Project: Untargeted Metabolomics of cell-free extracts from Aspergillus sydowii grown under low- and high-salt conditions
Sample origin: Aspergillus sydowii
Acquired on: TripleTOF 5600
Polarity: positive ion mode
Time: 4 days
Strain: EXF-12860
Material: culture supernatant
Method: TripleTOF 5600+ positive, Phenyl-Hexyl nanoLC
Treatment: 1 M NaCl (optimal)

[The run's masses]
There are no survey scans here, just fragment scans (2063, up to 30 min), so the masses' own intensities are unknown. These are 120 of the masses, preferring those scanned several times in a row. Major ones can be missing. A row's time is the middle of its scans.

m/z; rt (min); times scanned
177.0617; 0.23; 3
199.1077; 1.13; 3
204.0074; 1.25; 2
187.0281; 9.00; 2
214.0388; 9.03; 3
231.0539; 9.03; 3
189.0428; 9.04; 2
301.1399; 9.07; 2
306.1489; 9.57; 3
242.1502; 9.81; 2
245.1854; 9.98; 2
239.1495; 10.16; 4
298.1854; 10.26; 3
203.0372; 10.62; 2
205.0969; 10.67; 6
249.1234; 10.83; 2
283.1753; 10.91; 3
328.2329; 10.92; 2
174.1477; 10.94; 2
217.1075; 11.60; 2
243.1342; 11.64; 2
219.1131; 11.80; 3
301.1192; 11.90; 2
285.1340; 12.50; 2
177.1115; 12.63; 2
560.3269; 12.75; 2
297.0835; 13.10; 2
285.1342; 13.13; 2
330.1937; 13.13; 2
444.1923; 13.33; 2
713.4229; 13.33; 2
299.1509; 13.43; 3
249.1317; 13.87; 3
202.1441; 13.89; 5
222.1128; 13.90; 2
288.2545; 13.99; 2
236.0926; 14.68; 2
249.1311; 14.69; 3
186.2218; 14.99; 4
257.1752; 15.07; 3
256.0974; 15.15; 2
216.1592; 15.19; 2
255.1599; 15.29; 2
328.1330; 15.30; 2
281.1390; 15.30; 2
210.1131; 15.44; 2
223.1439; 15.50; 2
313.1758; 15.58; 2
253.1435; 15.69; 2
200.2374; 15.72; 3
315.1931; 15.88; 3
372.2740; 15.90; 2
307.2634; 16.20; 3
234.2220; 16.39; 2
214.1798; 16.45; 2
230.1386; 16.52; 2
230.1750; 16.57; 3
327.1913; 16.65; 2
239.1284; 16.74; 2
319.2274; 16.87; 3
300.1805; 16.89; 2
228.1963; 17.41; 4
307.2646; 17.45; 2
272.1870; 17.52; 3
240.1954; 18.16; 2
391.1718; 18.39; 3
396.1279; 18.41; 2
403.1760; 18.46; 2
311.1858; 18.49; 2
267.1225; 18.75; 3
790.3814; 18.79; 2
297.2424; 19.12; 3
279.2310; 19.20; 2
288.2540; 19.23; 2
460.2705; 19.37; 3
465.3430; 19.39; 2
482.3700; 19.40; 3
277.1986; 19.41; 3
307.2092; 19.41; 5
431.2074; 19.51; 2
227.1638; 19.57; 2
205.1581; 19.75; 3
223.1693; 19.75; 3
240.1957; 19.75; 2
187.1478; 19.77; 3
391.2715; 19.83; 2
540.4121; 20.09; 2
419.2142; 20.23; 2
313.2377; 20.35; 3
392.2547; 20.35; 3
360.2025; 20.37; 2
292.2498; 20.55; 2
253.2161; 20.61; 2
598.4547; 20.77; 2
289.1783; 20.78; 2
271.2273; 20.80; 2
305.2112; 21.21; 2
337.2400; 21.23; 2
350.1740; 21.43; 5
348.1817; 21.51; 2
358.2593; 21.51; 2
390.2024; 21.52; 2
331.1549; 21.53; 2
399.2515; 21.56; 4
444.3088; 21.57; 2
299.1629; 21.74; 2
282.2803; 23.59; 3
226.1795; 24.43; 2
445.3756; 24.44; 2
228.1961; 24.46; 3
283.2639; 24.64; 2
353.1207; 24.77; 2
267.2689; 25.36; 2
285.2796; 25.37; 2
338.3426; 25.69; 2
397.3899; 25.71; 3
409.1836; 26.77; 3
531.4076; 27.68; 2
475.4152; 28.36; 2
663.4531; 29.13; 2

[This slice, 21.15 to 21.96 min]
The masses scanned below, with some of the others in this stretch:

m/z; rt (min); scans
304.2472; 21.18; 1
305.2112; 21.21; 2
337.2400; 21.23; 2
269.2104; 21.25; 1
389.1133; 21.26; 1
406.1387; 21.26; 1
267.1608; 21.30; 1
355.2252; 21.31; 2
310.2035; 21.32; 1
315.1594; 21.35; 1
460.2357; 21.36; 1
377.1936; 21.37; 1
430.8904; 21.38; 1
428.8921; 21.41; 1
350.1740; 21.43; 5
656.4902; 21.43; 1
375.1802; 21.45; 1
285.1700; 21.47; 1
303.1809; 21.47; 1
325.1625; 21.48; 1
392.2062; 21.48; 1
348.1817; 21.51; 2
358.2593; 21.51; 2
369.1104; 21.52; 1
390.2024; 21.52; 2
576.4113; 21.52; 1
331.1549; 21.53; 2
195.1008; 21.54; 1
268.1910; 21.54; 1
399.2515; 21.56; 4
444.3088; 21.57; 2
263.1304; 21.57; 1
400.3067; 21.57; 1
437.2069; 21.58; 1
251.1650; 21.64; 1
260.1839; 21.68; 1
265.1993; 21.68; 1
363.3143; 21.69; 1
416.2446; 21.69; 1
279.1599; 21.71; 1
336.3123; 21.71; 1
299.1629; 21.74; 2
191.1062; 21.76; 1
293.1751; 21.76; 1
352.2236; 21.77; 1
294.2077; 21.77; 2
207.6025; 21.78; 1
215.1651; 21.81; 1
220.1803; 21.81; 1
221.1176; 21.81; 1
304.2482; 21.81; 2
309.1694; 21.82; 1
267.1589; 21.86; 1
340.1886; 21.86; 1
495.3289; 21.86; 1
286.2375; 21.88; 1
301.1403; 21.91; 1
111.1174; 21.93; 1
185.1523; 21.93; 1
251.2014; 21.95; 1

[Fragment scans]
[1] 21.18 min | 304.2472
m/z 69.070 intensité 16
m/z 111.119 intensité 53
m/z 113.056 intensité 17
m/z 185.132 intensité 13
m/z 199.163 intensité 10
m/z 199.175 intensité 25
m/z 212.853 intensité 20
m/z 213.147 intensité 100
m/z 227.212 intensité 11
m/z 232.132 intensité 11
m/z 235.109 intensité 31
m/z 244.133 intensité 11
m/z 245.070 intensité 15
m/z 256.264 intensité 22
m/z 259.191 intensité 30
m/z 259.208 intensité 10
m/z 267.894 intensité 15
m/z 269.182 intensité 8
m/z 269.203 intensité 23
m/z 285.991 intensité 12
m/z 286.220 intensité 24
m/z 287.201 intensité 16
Precursor loses C2H7N to 259.191. Fragments with one fitting formula: 69.070 C5H9+. No confident formula. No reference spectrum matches.

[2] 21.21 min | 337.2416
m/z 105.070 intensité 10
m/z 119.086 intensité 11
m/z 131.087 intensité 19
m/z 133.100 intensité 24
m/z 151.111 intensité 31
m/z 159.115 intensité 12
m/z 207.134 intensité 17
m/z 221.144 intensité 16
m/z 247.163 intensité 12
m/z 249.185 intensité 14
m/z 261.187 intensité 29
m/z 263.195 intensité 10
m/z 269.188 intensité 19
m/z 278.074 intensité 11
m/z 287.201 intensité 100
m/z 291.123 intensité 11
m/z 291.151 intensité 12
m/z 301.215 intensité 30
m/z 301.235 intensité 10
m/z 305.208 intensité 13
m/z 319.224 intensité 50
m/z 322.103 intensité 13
Fragments with one fitting formula: 131.087 C10H11+, 119.086 C9H11+, 105.070 C8H9+. No confident formula. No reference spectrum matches.

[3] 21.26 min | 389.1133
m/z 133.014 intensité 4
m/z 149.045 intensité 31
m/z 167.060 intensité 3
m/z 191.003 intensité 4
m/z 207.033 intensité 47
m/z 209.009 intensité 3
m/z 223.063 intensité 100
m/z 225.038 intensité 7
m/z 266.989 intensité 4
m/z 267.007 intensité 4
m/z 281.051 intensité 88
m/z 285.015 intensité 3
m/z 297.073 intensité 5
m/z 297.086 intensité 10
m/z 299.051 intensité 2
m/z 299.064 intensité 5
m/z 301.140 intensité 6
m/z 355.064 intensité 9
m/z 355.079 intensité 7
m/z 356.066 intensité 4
Reads as siloxane background ion. Estimated probability 0.95.

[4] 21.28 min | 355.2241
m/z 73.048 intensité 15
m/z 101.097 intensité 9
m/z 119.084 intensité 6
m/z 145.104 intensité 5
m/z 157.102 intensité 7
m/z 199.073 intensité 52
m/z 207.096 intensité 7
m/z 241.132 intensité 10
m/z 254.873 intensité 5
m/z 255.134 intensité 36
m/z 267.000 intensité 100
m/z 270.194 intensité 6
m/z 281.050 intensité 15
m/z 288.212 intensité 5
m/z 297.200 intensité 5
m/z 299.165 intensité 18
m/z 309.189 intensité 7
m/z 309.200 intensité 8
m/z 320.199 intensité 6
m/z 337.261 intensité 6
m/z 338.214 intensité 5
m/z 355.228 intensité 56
Reads as siloxane background ion. Estimated probability 0.95.

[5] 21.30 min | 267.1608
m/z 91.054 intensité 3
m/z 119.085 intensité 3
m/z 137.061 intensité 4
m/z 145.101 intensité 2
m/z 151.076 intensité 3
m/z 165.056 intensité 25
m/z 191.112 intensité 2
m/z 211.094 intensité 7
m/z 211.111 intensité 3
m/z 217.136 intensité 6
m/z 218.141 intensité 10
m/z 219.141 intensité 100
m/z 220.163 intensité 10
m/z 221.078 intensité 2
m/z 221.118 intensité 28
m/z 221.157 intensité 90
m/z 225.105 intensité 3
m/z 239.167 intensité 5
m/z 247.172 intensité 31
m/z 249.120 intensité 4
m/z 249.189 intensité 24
Precursor loses C2H6O to 221.118. Fragment formulas: 221.118 C13H17O3+, 165.056 C9H9O3+. C15H23O4+; most likely C15H22O4 as [M+H]+. No structure assigned.

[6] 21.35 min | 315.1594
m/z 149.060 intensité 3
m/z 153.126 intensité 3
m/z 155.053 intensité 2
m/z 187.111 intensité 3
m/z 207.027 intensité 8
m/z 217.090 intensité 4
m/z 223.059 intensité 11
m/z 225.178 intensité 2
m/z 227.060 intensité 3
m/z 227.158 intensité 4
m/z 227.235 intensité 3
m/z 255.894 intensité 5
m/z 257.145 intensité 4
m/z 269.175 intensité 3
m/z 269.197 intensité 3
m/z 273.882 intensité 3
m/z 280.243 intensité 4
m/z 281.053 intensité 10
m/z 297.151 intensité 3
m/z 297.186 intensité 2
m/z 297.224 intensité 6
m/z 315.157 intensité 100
Tentative composition C17H24NaO4+. This ion alone may not settle the call.

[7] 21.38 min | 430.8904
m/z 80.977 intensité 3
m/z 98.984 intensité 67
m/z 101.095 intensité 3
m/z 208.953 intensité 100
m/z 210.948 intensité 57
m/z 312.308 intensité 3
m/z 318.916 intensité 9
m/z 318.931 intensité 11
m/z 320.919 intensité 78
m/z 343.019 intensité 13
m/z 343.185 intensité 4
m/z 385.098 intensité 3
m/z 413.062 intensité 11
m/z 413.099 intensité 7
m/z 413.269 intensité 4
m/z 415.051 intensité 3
Reads as inorganic or metal-containing ion. Estimated probability 0.80.

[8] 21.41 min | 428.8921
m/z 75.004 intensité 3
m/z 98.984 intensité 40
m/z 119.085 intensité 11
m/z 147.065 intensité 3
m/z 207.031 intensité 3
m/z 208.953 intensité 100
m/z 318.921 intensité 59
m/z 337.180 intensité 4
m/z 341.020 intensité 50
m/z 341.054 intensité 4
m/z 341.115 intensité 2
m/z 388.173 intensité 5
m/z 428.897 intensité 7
C9H16Cl6O4P+; most likely C9H15Cl6O4P as [M+H]+. No structure assigned. Estimated probability 0.96. Likely class: Organic phosphoric acids and derivatives.
Ranked candidates for C9H15Cl6O4P [M+H]+: Tris(1,3-dichloro-2-propyl) phosphate, O=P(OC(CCl)CCl)(OC(CCl)CCl)OC(CCl)CCl (11%); something else (89%)

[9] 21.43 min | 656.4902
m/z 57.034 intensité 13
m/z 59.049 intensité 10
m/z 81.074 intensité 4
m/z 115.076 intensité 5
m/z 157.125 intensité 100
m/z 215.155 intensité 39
Tentative composition C33H70NO11+. This scan alone may not settle the call. Much of the strong signal is not assigned to this ion.

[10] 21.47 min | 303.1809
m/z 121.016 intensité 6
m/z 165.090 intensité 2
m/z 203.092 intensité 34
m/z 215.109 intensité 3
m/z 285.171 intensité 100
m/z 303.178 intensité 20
Precursor loses H2O to 285.171. Formula candidates: C15H27O6+ 0.81; C16H23N4O2+ 0.18. The first would be C15H26O6 as [M+H]+. If C15H27O6+: peaks explained: 285.171 C15H25O5+, 203.092 C9H15O5+. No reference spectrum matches.

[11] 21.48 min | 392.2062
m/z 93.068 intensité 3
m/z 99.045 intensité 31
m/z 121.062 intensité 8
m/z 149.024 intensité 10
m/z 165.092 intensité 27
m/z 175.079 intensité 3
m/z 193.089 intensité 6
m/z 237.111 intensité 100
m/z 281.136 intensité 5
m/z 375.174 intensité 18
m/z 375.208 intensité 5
C21H30NO6+; most likely C21H26O6 as [M+NH4]+. No structure assigned. Estimated probability 0.97.
Ranked candidates for C21H26O6 [M+NH4]+: O=C(CCOCCOc1ccccc1)OCCOCCOc1ccccc1 (in silico) (15%); something else (85%)

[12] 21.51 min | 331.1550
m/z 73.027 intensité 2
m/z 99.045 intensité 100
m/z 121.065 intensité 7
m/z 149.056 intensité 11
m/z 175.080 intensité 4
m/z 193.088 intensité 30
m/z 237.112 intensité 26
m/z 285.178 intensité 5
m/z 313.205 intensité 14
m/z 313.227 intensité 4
Ion formula C19H23O5+; adduct and structure open. This ion alone may not settle the call. Estimated probability 0.96.

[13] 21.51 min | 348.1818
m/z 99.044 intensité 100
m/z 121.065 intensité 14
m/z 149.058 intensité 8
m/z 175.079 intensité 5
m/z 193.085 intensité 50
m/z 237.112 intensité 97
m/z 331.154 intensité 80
Assigned ions: 331.154 C19H23O5+, 237.112 C13H17O4+, 193.085 C11H13O3+, 121.065 C8H9O+, 99.044 C5H7O2+. C19H26NO5+; most likely C19H22O5 as [M+NH4]+. No structure assigned. Estimated probability 0.98.
Ranked candidates for C19H22O5 [M+NH4]+: O=C(CCOCCOc1ccccc1)OCCOc1ccccc1 (in silico) (19%); something else (81%)

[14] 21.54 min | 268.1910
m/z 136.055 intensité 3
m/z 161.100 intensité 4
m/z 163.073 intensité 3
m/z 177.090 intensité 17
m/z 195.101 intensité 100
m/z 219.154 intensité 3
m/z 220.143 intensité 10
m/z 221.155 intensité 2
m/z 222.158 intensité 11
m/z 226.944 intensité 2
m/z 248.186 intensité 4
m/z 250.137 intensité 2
Ion formula C15H26NO3+; adduct and structure open. Estimated probability 0.93.
Ranked candidates for C15H22O3 [M+NH4]+: 3,5-Di-Tert-Butyl-4-Hydroxybenzoic Acid, CC(C)(C)c1cc(C(=O)O)cc(C(C)(C)C)c1O (18%); something else (82%)

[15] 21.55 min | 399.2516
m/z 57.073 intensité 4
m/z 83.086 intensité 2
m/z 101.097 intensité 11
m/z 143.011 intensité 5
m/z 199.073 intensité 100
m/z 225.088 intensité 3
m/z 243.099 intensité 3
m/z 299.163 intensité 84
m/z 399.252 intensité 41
Fragment formulas: 299.163 C12H28O6P+, 199.073 C6H16O5P+. Neutral formula C18H39O7P ([M+H]+); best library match Tri(butoxyethyl)phosphate, SMILES O(CCCC)CCOP(=O)(OCCOCCCC)OCCOCCCC.

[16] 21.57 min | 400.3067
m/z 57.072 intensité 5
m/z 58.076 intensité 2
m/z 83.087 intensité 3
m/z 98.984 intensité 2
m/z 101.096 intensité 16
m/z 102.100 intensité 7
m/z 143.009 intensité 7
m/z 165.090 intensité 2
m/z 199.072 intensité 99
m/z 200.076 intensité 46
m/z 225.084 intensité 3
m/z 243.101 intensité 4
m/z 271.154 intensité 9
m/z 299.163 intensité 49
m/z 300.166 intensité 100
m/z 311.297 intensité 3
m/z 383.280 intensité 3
Tentative composition C22H42NO5+. This ion alone may not settle the call. Much of the strong signal is not assigned to this ion.

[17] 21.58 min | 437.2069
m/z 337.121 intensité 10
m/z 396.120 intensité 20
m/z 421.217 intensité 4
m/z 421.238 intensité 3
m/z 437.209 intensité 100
Appears at about the same time as scan 15, and the two masses fit one molecule, C18H39O7P, as [M+H]+ there and [M+K]+ here. The ion is then C18H39KO7P+.

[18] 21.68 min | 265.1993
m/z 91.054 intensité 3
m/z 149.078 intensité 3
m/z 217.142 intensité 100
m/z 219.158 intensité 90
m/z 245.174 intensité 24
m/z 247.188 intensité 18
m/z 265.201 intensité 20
Precursor loses H2O to 247.188, C2H6O to 219.158. No confident formula. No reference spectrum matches.

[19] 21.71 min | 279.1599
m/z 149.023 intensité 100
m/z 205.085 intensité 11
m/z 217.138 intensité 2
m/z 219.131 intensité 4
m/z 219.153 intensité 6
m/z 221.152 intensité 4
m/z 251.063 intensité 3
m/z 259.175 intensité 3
Peaks explained: 205.085 C12H13O3+, 149.023 C8H5O3+. [M+H]+ of C16H22O4; a weak lead is Dibutyl phthalate, CCCCOC(=O)c1ccccc1C(=O)OCCCC or something close to it. Estimated probability 0.53.

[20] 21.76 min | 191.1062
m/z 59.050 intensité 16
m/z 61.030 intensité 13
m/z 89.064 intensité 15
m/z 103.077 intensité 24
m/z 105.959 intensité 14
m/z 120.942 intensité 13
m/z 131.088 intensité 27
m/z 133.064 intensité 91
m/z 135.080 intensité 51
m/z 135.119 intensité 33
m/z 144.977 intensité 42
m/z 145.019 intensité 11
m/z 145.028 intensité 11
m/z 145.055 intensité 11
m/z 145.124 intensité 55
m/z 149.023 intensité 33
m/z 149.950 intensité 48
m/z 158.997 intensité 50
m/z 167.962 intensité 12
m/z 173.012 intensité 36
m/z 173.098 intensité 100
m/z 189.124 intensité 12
Fragments with one fitting formula: 59.050 C3H7O+. No confident formula. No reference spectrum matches.

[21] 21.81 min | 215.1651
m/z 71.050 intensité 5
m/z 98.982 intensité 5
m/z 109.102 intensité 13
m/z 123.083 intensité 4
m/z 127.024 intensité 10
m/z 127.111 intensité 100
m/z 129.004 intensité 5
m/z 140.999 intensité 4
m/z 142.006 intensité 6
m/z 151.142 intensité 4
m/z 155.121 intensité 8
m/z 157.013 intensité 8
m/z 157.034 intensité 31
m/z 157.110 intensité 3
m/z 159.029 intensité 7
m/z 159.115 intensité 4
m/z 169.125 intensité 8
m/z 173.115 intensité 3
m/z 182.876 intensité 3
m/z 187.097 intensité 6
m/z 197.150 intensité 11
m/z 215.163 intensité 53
Tentative composition C12H23O3+. Estimated probability 0.59.
Ranked candidates for C12H22O3 [M+H]+: 1-(4,5-dimethyloxolan-2-yl)ethyl 2-methylpropanoate, CC(C)C(=O)OC(C)C1CC(C)C(C)O1 (19%); (3-methyloxiran-2-yl)methyl octanoate, CCCCCCCC(=O)OCC1OC1C (9%); CCCCCCCC(=O)OCCC(C)=O (in silico) (3%); something else (69%)

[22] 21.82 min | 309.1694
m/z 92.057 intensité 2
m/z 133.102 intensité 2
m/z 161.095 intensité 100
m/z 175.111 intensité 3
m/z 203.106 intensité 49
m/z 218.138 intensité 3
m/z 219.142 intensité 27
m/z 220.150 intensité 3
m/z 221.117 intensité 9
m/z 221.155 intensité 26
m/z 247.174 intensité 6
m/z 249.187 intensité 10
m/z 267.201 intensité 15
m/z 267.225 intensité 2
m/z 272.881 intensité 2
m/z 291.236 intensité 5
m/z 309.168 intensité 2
Tentative composition C17H25O5+. The call may need more than this one scan. Estimated probability 0.56.

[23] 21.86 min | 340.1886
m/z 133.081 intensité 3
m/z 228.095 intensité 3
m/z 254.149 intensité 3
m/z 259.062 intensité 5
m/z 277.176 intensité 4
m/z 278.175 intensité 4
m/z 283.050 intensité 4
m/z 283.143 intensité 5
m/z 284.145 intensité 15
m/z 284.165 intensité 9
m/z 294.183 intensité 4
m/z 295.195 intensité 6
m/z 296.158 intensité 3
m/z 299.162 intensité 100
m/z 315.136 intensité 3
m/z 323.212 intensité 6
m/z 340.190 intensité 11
Formula candidates: C21H26NO3+ 0.45. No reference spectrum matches.

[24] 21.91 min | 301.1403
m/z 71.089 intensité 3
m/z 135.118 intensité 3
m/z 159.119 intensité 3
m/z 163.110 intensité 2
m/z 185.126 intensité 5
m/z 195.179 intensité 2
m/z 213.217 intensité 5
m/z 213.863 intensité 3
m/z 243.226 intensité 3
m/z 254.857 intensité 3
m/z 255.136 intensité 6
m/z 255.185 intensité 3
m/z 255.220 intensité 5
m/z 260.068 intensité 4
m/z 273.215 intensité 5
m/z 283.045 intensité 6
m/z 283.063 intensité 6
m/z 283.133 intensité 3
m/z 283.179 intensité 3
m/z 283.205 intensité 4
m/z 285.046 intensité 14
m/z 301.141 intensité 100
Precursor loses CH2O2 to 255.136. Tentative composition C16H22NaO4+. The call may need more than this one scan.

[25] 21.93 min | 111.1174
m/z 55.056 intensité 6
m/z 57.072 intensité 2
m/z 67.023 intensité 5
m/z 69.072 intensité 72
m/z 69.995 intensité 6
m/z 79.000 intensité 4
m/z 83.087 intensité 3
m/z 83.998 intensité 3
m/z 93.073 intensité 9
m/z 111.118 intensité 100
Precursor loses C3H6 to 69.072. Tentative composition C8H15+. Possibly formed in the source.

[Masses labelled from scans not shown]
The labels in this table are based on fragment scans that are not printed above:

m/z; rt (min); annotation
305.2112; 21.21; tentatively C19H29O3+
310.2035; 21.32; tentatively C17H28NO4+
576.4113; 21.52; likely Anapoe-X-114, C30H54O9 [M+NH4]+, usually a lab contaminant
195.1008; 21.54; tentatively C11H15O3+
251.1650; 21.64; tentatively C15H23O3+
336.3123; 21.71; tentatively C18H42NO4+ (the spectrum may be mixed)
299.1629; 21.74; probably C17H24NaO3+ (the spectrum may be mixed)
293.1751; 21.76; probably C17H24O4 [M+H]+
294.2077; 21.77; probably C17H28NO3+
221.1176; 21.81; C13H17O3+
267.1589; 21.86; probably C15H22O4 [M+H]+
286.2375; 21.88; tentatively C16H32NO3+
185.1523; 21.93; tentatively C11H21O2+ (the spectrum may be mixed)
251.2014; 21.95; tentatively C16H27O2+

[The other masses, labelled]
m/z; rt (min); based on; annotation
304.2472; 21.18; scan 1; not assigned
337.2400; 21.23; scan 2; not assigned
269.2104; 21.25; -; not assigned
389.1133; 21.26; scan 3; probably a siloxane background ion
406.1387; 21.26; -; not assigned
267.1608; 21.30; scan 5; probably C15H22O4 [M+H]+
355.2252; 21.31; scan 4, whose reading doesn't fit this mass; not assigned
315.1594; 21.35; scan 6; tentatively C17H24NaO4+
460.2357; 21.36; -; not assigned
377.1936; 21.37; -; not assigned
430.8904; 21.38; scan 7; probably an inorganic or metal-containing ion
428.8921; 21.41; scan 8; probably C9H15Cl6O4P [M+H]+
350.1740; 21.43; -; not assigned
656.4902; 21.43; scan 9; tentatively C33H70NO11+ (the spectrum may be mixed)
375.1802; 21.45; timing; probably [M+H]+ of the molecule that gives 392.2062 (C21H26O6)
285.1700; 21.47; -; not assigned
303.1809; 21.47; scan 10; not assigned
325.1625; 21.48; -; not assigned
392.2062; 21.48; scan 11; probably C21H26O6 [M+NH4]+
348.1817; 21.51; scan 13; probably C19H22O5 [M+NH4]+
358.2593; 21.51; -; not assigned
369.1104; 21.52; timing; probably [M+K]+ of the molecule that gives 348.1817 (C19H22O5)
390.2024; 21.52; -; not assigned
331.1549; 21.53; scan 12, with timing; probably [M+H]+ of the molecule that gives 348.1817 (C19H22O5)
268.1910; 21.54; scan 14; C15H26NO3+
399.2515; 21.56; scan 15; putatively Tri(butoxyethyl)phosphate, C18H39O7P [M+H]+, usually a lab contaminant
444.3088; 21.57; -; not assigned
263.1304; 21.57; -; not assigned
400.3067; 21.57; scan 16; tentatively C22H42NO5+ (the spectrum may be mixed)
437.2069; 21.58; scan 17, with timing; probably [M+K]+ of the molecule that gives 399.2515 (putatively Tri(butoxyethyl)phosphate), usually a lab contaminant
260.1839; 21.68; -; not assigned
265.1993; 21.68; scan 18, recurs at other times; not assigned (perhaps background, or a peak's tail)
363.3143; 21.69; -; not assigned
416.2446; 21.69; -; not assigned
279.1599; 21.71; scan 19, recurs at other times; tentatively Dibutyl phthalate or an isomer, C16H22O4 [M+H]+, usually a lab contaminant (perhaps background, or a peak's tail)
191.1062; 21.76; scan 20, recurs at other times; not assigned (perhaps background, or a peak's tail)
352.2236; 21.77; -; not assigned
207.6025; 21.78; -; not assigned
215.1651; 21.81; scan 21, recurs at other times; tentatively C12H23O3+ (perhaps background, or a peak's tail)
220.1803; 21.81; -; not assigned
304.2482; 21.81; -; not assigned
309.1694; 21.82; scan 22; tentatively C17H25O5+
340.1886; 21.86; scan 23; not assigned
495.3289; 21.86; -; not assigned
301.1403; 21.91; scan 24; tentatively C16H22NaO4+
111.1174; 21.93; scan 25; tentatively C8H15+

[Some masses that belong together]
- At 21.48 min, 2 masses probably come from one molecule, C21H26O6: 392.2062 [M+NH4]+ and 375.1802 [M+H]+.
- At 21.51 min, 3 masses probably come from one molecule, C19H22O5: 348.1817 [M+NH4]+, 331.1549 [M+H]+ and 369.1104 [M+K]+.
- At 21.56 min, 2 masses probably come from one molecule, putatively Tri(butoxyethyl)phosphate (C18H39O7P), usually a lab contaminant: 399.2515 [M+H]+ and 437.2069 [M+K]+.